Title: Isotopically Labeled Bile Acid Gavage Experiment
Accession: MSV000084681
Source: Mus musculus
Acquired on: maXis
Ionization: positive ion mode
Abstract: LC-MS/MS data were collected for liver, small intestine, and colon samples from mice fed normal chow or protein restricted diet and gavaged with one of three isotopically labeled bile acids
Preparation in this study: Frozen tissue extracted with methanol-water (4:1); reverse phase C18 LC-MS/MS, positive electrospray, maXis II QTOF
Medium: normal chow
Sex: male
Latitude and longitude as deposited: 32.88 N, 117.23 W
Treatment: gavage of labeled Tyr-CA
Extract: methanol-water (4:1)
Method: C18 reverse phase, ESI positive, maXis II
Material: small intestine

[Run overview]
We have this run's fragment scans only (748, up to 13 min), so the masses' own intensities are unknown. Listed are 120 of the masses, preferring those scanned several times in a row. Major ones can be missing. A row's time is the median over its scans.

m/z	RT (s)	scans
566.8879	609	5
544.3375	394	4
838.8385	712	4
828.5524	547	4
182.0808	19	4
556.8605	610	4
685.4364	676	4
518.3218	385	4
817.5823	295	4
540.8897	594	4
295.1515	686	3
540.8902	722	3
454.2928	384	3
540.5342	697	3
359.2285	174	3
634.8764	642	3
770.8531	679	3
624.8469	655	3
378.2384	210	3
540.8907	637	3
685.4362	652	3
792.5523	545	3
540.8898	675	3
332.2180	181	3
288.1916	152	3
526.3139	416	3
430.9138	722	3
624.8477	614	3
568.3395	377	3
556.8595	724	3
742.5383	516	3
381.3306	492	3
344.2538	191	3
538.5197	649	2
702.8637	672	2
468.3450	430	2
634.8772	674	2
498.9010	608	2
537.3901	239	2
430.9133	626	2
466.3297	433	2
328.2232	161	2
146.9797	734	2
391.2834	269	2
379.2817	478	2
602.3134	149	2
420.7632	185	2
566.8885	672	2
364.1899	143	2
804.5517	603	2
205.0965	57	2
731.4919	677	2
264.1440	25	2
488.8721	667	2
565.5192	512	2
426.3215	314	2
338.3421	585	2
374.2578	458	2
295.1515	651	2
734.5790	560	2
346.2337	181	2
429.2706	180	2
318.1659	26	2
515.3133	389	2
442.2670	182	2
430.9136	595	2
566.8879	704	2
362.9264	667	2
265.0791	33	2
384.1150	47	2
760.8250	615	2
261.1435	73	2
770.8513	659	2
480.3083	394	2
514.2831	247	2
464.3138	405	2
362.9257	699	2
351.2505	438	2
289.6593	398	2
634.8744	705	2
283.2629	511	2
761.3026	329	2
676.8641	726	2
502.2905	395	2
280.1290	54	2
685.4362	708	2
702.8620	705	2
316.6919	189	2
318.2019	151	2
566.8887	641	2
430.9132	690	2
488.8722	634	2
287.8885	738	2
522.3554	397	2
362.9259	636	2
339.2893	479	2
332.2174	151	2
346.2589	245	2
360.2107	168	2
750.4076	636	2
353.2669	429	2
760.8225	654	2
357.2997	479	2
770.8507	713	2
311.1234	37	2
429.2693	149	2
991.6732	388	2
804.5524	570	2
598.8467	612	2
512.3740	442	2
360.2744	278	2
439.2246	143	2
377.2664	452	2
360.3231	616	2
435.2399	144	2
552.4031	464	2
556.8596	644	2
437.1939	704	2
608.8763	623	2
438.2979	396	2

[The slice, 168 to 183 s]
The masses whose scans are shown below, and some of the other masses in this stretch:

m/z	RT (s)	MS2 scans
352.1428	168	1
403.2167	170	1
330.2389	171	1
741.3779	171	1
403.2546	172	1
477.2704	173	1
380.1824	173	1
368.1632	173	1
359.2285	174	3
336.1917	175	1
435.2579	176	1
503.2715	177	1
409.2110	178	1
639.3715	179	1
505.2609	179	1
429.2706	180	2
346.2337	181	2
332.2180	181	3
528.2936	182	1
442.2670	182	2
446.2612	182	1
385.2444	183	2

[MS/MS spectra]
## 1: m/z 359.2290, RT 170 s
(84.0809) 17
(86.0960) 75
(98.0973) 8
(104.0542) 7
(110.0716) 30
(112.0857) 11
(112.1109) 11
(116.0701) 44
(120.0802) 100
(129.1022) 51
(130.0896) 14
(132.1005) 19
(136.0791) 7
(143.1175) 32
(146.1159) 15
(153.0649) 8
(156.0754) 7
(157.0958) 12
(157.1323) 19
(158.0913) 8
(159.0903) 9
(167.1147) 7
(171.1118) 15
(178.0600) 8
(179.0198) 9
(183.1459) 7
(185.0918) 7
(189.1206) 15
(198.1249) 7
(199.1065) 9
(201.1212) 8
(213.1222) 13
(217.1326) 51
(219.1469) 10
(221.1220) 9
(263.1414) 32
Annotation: Fragments with one fitting formula: 158.0913 C6H12N3O2+, 143.1175 C7H15N2O+, 129.1022 C6H13N2O+, 120.0802 C8H10N+, 116.0701 C5H10NO2+, 86.0960 C5H12N+, 84.0809 C5H10N+. Commonly read as 120.0802 (phenylalanine immonium), 86.0960 (leucine or isoleucine immonium), 84.0809 (lysine or pipecolate immonium), though other structures fit. Formula candidates: C16H31N4O5+ 0.10. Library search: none.

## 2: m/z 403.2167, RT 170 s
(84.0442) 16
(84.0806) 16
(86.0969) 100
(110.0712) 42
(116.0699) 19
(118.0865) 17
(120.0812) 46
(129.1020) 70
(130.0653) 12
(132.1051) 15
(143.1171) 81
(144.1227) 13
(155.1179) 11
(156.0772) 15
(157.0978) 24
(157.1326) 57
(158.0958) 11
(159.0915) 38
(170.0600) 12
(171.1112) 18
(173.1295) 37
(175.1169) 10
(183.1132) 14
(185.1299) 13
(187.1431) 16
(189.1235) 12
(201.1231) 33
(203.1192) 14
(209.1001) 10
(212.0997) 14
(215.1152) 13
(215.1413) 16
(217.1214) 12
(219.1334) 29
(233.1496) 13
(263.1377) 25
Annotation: Fragments with one fitting formula: 159.0915 C10H11N2+, 158.0958 C11H12N+, 155.1179 C8H15N2O+, 130.0653 C9H8N+, 129.1020 C6H13N2O+, 118.0865 C5H12NO2+, 116.0699 C5H10NO2+, 110.0712 C5H8N3+, 86.0969 C5H12N+, 84.0806 C5H10N+, 84.0442 C4H6NO+. Commonly read as 159.0915 (tryptophan immonium), 110.0712 (histidine immonium), 86.0969 (leucine or isoleucine immonium), though other structures fit. No confident formula. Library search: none.

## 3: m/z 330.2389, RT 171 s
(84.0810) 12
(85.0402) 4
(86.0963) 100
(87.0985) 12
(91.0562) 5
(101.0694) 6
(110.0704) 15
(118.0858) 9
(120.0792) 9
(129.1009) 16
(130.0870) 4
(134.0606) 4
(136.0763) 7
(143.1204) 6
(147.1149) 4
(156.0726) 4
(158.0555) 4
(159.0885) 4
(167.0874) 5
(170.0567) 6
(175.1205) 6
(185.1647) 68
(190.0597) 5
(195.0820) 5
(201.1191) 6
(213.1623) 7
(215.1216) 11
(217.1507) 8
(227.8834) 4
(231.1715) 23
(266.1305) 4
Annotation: [M+H]+ of C16H31N3O4; a weak lead is Ile-Val-Val, CCC(C)C(N)C(=O)NC(C(=O)NC(C(=O)O)C(C)C)C(C)C or something close to it. Likely class: Polypeptides. This scan alone may not settle the call.
Ranked candidates for C16H31N3O4 [M+H]+: 0.18 Ile-Val-Val, CCC(C)C(N)C(=O)NC(C(=O)NC(C(=O)O)C(C)C)C(C)C | 0.16 Leu-Val-Val, CC(C)CC(N)C(=O)NC(C(=O)NC(C(=O)O)C(C)C)C(C)C | 0.03 Val-Leu-Val, CC(C)CC(NC(=O)C(N)C(C)C)C(=O)NC(C(=O)O)C(C)C | 0.63 something else
Peak assignments: 84.0810 = C5H10N+ | 86.0963 = C5H12N+ | 110.0704 = C5H8N3+ | 118.0858 = C5H12NO2+ | 129.1009 = C6H13N2O+ | 185.1647 = C10H21N2O+ | 231.1715 = C14H21N3+•

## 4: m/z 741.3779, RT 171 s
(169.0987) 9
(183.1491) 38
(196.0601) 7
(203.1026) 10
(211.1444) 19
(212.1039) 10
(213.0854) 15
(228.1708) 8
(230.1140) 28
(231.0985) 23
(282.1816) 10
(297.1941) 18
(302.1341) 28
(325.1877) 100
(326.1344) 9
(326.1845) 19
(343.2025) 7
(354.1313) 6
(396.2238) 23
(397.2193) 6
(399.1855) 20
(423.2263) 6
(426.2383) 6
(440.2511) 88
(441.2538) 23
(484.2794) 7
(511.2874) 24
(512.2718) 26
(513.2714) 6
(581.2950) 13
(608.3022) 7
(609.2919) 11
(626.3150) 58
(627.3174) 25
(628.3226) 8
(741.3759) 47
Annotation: Likely formula C32H52N8O12 ([M+H]+, ion C32H53N8O12+).
Peak assignments: 183.1491 = C10H19N2O+ | 196.0601 = C9H10NO4+ | 211.1444 = C11H19N2O2+ | 228.1708 = C11H22N3O2+ | 230.1140 = C10H12N7+ | 231.0985 = C10H11N6O+ | 325.1877 = C16H21N8+ | 326.1845 = C19H24N3O2+ | 343.2025 = C9H27N8O6+ | 396.2238 = C18H30N5O5+ | 423.2263 = C25H31N2O4+ | 426.2383 = C24H32N3O4+ | 484.2794 = C27H38N3O5+ | 608.3022 = C27H42N7O9+ | 741.3759 = C32H53N8O12+ (precursor)

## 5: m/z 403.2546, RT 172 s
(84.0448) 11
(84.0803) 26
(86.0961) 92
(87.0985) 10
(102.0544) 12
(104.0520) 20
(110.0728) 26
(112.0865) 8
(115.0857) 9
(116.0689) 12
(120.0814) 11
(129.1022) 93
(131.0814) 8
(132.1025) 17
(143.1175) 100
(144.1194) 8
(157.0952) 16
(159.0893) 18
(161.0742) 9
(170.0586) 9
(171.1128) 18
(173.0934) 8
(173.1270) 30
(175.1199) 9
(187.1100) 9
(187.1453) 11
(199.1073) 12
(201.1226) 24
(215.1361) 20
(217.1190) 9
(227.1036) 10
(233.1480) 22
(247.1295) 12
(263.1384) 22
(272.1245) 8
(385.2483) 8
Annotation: Likely formula C18H34N4O6 ([M+H]+, ion C18H35N4O6+).
Peak assignments: 84.0448 = C4H6NO+ | 84.0803 = C5H10N+ | 86.0961 = C5H12N+ | 102.0544 = C4H8NO2+ | 112.0865 = C5H10N3+ | 115.0857 = C5H11N2O+ | 120.0814 = C8H10N+ | 129.1022 = C6H13N2O+ | 131.0814 = C5H11N2O2+ | 132.1025 = C6H14NO2+ | 143.1175 = C7H15N2O+ | 171.1128 = C8H15N2O2+ | 173.1270 = C8H17N2O2+ | 199.1073 = C9H15N2O3+ | 201.1226 = C9H17N2O3+ | 233.1480 = C10H21N2O4+

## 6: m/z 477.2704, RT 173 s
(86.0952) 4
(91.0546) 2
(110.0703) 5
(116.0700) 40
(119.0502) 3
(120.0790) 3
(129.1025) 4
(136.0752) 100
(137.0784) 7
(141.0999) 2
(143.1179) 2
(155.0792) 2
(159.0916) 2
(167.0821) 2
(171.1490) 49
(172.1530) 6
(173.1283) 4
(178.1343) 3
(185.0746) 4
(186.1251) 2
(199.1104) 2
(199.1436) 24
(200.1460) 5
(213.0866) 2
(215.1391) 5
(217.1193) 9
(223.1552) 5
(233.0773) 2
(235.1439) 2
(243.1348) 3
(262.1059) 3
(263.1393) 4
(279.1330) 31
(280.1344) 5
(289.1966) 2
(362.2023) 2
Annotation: Likely formula C24H36N4O6 ([M+H]+, ion C24H37N4O6+).
Ranked candidates for C24H36N4O6 [M+H]+: 0.22 CC(C)C(N)C(=O)NC(C(=O)NC(Cc1ccc(O)cc1)C(=O)N1CCCC1C(=O)O)C(C)C (in silico) | 0.78 something else
Peak assignments: 110.0703 = C5H8N3+ | 116.0700 = C5H10NO2+ | 129.1025 = C6H13N2O+ | 136.0752 = C8H10NO+ | 171.1490 = C9H19N2O+ | 199.1436 = C10H19N2O2+ | 215.1391 = C10H19N2O3+ | 223.1552 = C11H19N4O+ | 279.1330 = C14H19N2O4+

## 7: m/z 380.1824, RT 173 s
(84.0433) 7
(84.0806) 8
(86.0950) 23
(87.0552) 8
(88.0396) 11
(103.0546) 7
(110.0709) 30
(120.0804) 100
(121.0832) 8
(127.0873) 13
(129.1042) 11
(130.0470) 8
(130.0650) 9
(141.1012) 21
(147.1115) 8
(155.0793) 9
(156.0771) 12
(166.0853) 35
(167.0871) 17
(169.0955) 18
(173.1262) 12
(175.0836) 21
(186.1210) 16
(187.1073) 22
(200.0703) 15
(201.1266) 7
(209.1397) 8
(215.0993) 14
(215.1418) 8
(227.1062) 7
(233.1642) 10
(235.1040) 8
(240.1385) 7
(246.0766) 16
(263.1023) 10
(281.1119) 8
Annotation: Likely formula C18H25N3O6 ([M+H]+, ion C18H26N3O6+).
Ranked candidates for C18H25N3O6 [M+H]+: 0.18 Val-Asp-Phe, CC(C)C(N)C(=O)NC(CC(=O)O)C(=O)NC(Cc1ccccc1)C(=O)O | 0.82 something else
Peak assignments: 84.0433 = C4H6NO+ | 84.0806 = C5H10N+ | 87.0552 = C3H7N2O+ | 88.0396 = C3H6NO2+ | 103.0546 = C8H7+ | 110.0709 = C5H8N3+ | 120.0804 = C8H10N+ | 130.0650 = C9H8N+ | 141.1012 = C7H13N2O+ | 147.1115 = C6H15N2O2+ | 156.0771 = C6H10N3O2+ | 166.0853 = C9H12NO2+ | 187.1073 = C8H15N2O3+ | 200.0703 = C12H10NO2+ | 201.1266 = C14H17O+ | 215.1418 = C15H19O+ | 227.1062 = C15H15O2+ | 233.1642 = C14H21N2O+ | 240.1385 = C16H18NO+ | 263.1023 = C13H15N2O4+ | 281.1119 = C13H17N2O5+

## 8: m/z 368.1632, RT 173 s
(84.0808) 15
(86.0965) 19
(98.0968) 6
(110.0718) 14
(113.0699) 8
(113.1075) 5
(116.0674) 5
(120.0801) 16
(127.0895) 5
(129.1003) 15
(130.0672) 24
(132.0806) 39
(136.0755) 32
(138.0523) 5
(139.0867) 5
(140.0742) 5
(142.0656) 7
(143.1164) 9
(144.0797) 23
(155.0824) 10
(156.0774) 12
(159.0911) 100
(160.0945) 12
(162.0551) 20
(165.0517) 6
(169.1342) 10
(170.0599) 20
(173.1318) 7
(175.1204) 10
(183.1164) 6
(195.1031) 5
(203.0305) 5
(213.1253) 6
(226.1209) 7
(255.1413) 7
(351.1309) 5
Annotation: Fragments with one fitting formula: 173.1318 C13H17+, 159.0911 C10H11N2+, 144.0797 C10H10N+, 136.0755 C8H10NO+, 132.0806 C9H10N+, 120.0801 C8H10N+, 98.0968 C6H12N+, 86.0965 C5H12N+, 84.0808 C5H10N+. Commonly read as 159.0911 (tryptophan immonium), 136.0755 (tyrosine immonium), 120.0801 (phenylalanine immonium), though other structures fit. No confident formula. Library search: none.

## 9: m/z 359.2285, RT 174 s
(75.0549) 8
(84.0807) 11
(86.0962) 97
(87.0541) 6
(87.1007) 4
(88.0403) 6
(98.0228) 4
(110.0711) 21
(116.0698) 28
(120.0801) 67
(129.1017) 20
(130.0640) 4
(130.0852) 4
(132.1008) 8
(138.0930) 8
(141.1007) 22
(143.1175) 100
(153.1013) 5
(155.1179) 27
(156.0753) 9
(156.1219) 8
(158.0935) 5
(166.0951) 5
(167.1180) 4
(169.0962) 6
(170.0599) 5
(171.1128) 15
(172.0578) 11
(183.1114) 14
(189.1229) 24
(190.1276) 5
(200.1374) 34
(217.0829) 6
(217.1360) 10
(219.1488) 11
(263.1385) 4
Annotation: Best ion formula, uncertain: C16H31N4O5+.
Ranked candidates for C16H30N4O5 [M+H]+: 0.15 CC(C)CC(NC(=O)CNC(=O)C(CC(C)C)NC(=O)CN)C(=O)O | 0.85 something else
Peak assignments: 75.0549 = C2H7N2O+ | 84.0807 = C5H10N+ | 86.0962 = C5H12N+ | 98.0228 = C4H4NO2+ | 110.0711 = C5H8N3+ | 116.0698 = C5H10NO2+ | 120.0801 = C8H10N+ | 129.1017 = C6H13N2O+ | 130.0640 = C9H8N+ | 130.0852 = C6H12NO2+ | 132.1008 = C6H14NO2+ | 143.1175 = C7H15N2O+ | 153.1013 = C8H13N2O+ | 155.1179 = C8H15N2O+ | 167.1180 = C9H15N2O+ | 169.0962 = C8H13N2O2+ | 170.0599 = C11H8NO+ | 171.1128 = C8H15N2O2+ | 172.0578 = C5H8N4O3+• | 183.1114 = C9H15N2O2+ | 189.1229 = C8H17N2O3+ | 219.1488 = C13H19N2O+ | 263.1385 = C14H19N2O3+

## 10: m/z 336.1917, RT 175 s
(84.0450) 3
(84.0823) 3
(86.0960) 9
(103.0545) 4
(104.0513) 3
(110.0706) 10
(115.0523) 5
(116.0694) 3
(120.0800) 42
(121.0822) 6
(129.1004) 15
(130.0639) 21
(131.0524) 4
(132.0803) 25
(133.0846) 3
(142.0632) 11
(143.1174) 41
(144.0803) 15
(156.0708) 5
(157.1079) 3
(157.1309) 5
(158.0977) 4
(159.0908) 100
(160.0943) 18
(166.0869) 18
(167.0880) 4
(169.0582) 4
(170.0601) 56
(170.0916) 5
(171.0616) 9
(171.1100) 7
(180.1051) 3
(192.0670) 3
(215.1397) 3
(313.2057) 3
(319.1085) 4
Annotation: Fragments with one fitting formula: 159.0908 C10H11N2+, 144.0803 C10H10N+, 143.1174 C7H15N2O+, 132.0803 C9H10N+, 120.0800 C8H10N+, 110.0706 C5H8N3+, 86.0960 C5H12N+. Commonly read as 159.0908 (tryptophan immonium), 120.0800 (phenylalanine immonium), though other structures fit. Formula candidates: C17H26N3O4+ 0.50. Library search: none.

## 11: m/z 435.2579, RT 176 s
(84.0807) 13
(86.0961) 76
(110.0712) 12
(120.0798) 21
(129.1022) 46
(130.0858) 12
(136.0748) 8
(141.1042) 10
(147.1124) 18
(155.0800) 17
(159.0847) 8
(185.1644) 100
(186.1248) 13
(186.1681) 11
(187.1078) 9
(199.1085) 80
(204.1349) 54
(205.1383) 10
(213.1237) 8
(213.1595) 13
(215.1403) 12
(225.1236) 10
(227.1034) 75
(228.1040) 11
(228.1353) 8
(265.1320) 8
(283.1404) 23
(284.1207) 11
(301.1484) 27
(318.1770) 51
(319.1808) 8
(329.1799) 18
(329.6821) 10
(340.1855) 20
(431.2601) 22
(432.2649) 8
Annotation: Fragments with one fitting formula: 147.1124 C6H15N2O2+, 130.0858 C6H12NO2+, 129.1022 C6H13N2O+, 120.0798 C8H10N+, 110.0712 C5H8N3+, 86.0961 C5H12N+, 84.0807 C5H10N+. Commonly read as 120.0798 (phenylalanine immonium), 86.0961 (leucine or isoleucine immonium), though other structures fit. No confident formula. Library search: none.

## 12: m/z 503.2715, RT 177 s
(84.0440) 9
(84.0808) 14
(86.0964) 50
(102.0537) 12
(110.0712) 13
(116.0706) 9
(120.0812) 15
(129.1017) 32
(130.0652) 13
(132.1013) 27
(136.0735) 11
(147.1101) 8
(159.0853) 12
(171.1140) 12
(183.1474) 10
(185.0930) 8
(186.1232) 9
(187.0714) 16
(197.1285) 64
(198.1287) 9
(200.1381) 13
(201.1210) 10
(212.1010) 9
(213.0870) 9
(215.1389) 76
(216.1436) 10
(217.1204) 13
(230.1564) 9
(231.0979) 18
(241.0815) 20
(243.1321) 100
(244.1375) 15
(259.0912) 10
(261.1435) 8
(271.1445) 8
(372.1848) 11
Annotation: Best ion formula, uncertain: C22H39N4O9+.
Ranked candidates for C22H38N4O9 [M+H]+: 0.15 CC(C)CC(N)C(=O)NC(CCC(=O)O)C(=O)NC(CCC(=O)O)C(=O)NC(CC(C)C)C(=O)O | 0.85 something else
Peak assignments: 84.0440 = C4H6NO+ | 84.0808 = C5H10N+ | 86.0964 = C5H12N+ | 110.0712 = C5H8N3+ | 116.0706 = C5H10NO2+ | 120.0812 = C8H10N+ | 129.1017 = C6H13N2O+ | 130.0652 = C9H8N+ | 132.1013 = C6H14NO2+ | 186.1232 = C8H16N3O2+ | 187.0714 = C7H11N2O4+ | 197.1285 = C10H17N2O2+ | 200.1381 = C9H18N3O2+ | 213.0870 = C9H13N2O4+ | 215.1389 = C10H19N2O3+ | 217.1204 = C12H15N3O+• | 231.0979 = C9H15N2O5+ | 241.0815 = C10H13N2O5+ | 259.0912 = C10H15N2O6+ | 261.1435 = C11H21N2O5+ | 271.1445 = C16H19N2O2+

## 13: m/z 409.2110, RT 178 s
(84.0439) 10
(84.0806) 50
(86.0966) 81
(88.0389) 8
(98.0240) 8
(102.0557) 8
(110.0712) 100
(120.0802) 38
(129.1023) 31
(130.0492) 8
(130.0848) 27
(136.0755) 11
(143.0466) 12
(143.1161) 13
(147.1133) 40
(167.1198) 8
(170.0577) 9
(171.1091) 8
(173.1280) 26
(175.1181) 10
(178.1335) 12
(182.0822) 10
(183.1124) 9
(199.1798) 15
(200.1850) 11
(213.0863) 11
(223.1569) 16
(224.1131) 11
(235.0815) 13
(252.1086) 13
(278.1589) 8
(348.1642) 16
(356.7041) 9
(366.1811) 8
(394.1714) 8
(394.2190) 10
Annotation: Fragments with one fitting formula: 173.1280 C8H17N2O2+, 136.0755 C8H10NO+, 130.0492 C5H8NO3+, 129.1023 C6H13N2O+, 120.0802 C8H10N+, 110.0712 C5H8N3+, 98.0240 C4H4NO2+, 88.0389 C3H6NO2+, 86.0966 C5H12N+, 84.0806 C5H10N+, 84.0439 C4H6NO+. Commonly read as 120.0802 (phenylalanine immonium), 110.0712 (histidine immonium), 86.0966 (leucine or isoleucine immonium), though other structures fit. No confident formula. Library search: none.

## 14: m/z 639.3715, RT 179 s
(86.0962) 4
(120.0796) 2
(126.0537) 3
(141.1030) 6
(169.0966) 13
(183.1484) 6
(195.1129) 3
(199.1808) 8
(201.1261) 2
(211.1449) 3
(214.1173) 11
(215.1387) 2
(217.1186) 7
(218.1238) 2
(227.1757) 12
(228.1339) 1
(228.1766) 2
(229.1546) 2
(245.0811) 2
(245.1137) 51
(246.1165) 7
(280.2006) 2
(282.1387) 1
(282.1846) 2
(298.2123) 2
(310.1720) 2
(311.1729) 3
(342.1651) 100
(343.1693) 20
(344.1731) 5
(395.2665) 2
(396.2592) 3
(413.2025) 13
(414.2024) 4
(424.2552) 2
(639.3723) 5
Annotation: Likely formula C30H50N6O9 ([M+H]+, ion C30H51N6O9+). Likely class: Polypeptides.
Peak assignments: 86.0962 = C5H12N+ | 169.0966 = C8H13N2O2+ | 183.1484 = C10H19N2O+ | 199.1808 = C11H23N2O+ | 214.1173 = C9H16N3O3+ | 227.1757 = C12H23N2O2+ | 245.1137 = C11H13N6O+ | 342.1651 = C15H24N3O6+ | 413.2025 = C18H29N4O7+ | 639.3723 = C30H51N6O9+ (precursor)

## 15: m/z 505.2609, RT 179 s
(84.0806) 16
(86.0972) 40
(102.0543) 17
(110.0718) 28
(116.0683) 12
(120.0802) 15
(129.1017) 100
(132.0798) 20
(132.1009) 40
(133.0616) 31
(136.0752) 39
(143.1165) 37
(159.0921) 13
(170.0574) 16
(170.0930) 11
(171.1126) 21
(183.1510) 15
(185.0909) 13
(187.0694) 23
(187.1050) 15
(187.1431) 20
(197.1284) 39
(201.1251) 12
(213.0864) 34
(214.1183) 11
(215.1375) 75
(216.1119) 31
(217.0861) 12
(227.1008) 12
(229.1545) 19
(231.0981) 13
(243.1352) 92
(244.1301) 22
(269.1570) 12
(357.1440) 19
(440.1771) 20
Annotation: Fragments with one fitting formula: 171.1126 C8H15N2O2+, 136.0752 C8H10NO+, 132.0798 C9H10N+, 129.1017 C6H13N2O+, 120.0802 C8H10N+, 102.0543 C4H8NO2+, 84.0806 C5H10N+. Commonly read as 136.0752 (tyrosine immonium), 84.0806 (lysine or pipecolate immonium), though other structures fit. No confident formula. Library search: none.

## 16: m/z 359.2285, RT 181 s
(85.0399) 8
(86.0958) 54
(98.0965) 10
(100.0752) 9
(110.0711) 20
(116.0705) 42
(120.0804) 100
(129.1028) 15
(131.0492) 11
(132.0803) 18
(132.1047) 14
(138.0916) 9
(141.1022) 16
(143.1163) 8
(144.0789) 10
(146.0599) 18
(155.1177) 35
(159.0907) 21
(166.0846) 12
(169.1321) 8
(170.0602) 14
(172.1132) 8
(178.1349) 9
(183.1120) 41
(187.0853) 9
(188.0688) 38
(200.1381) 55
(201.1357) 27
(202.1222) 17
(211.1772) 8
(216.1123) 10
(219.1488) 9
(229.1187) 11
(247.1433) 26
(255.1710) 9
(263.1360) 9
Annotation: Fragments with one fitting formula: 159.0907 C10H11N2+, 155.1177 C8H15N2O+, 141.1022 C7H13N2O+, 138.0916 C8H12NO+, 132.0803 C9H10N+, 120.0804 C8H10N+, 116.0705 C5H10NO2+, 110.0711 C5H8N3+, 100.0752 C5H10NO+, 98.0965 C6H12N+, 86.0958 C5H12N+, 85.0399 C3H5N2O+. Commonly read as 159.0907 (tryptophan immonium), 120.0804 (phenylalanine immonium), 110.0711 (histidine immonium), though other structures fit. Formula candidates: C16H31N4O5+ 0.25. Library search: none.

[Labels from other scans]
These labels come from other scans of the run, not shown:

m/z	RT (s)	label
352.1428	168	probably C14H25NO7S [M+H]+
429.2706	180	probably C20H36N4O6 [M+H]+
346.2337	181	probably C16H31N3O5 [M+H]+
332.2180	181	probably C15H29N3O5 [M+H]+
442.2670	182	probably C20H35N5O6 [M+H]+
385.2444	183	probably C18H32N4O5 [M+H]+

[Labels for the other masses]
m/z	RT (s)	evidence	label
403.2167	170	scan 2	unlabelled
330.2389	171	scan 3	tentatively Ile-Val-Val or an isomer, C16H31N3O4 [M+H]+
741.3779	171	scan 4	probably C32H52N8O12 [M+H]+
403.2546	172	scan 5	probably C18H34N4O6 [M+H]+
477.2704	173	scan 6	probably C24H36N4O6 [M+H]+
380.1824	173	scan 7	probably C18H25N3O6 [M+H]+
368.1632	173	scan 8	unlabelled
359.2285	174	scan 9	tentatively C16H31N4O5+
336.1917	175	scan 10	unlabelled
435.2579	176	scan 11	unlabelled
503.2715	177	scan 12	tentatively C22H39N4O9+
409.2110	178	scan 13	unlabelled
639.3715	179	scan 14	probably C30H50N6O9 [M+H]+
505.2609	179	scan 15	unlabelled
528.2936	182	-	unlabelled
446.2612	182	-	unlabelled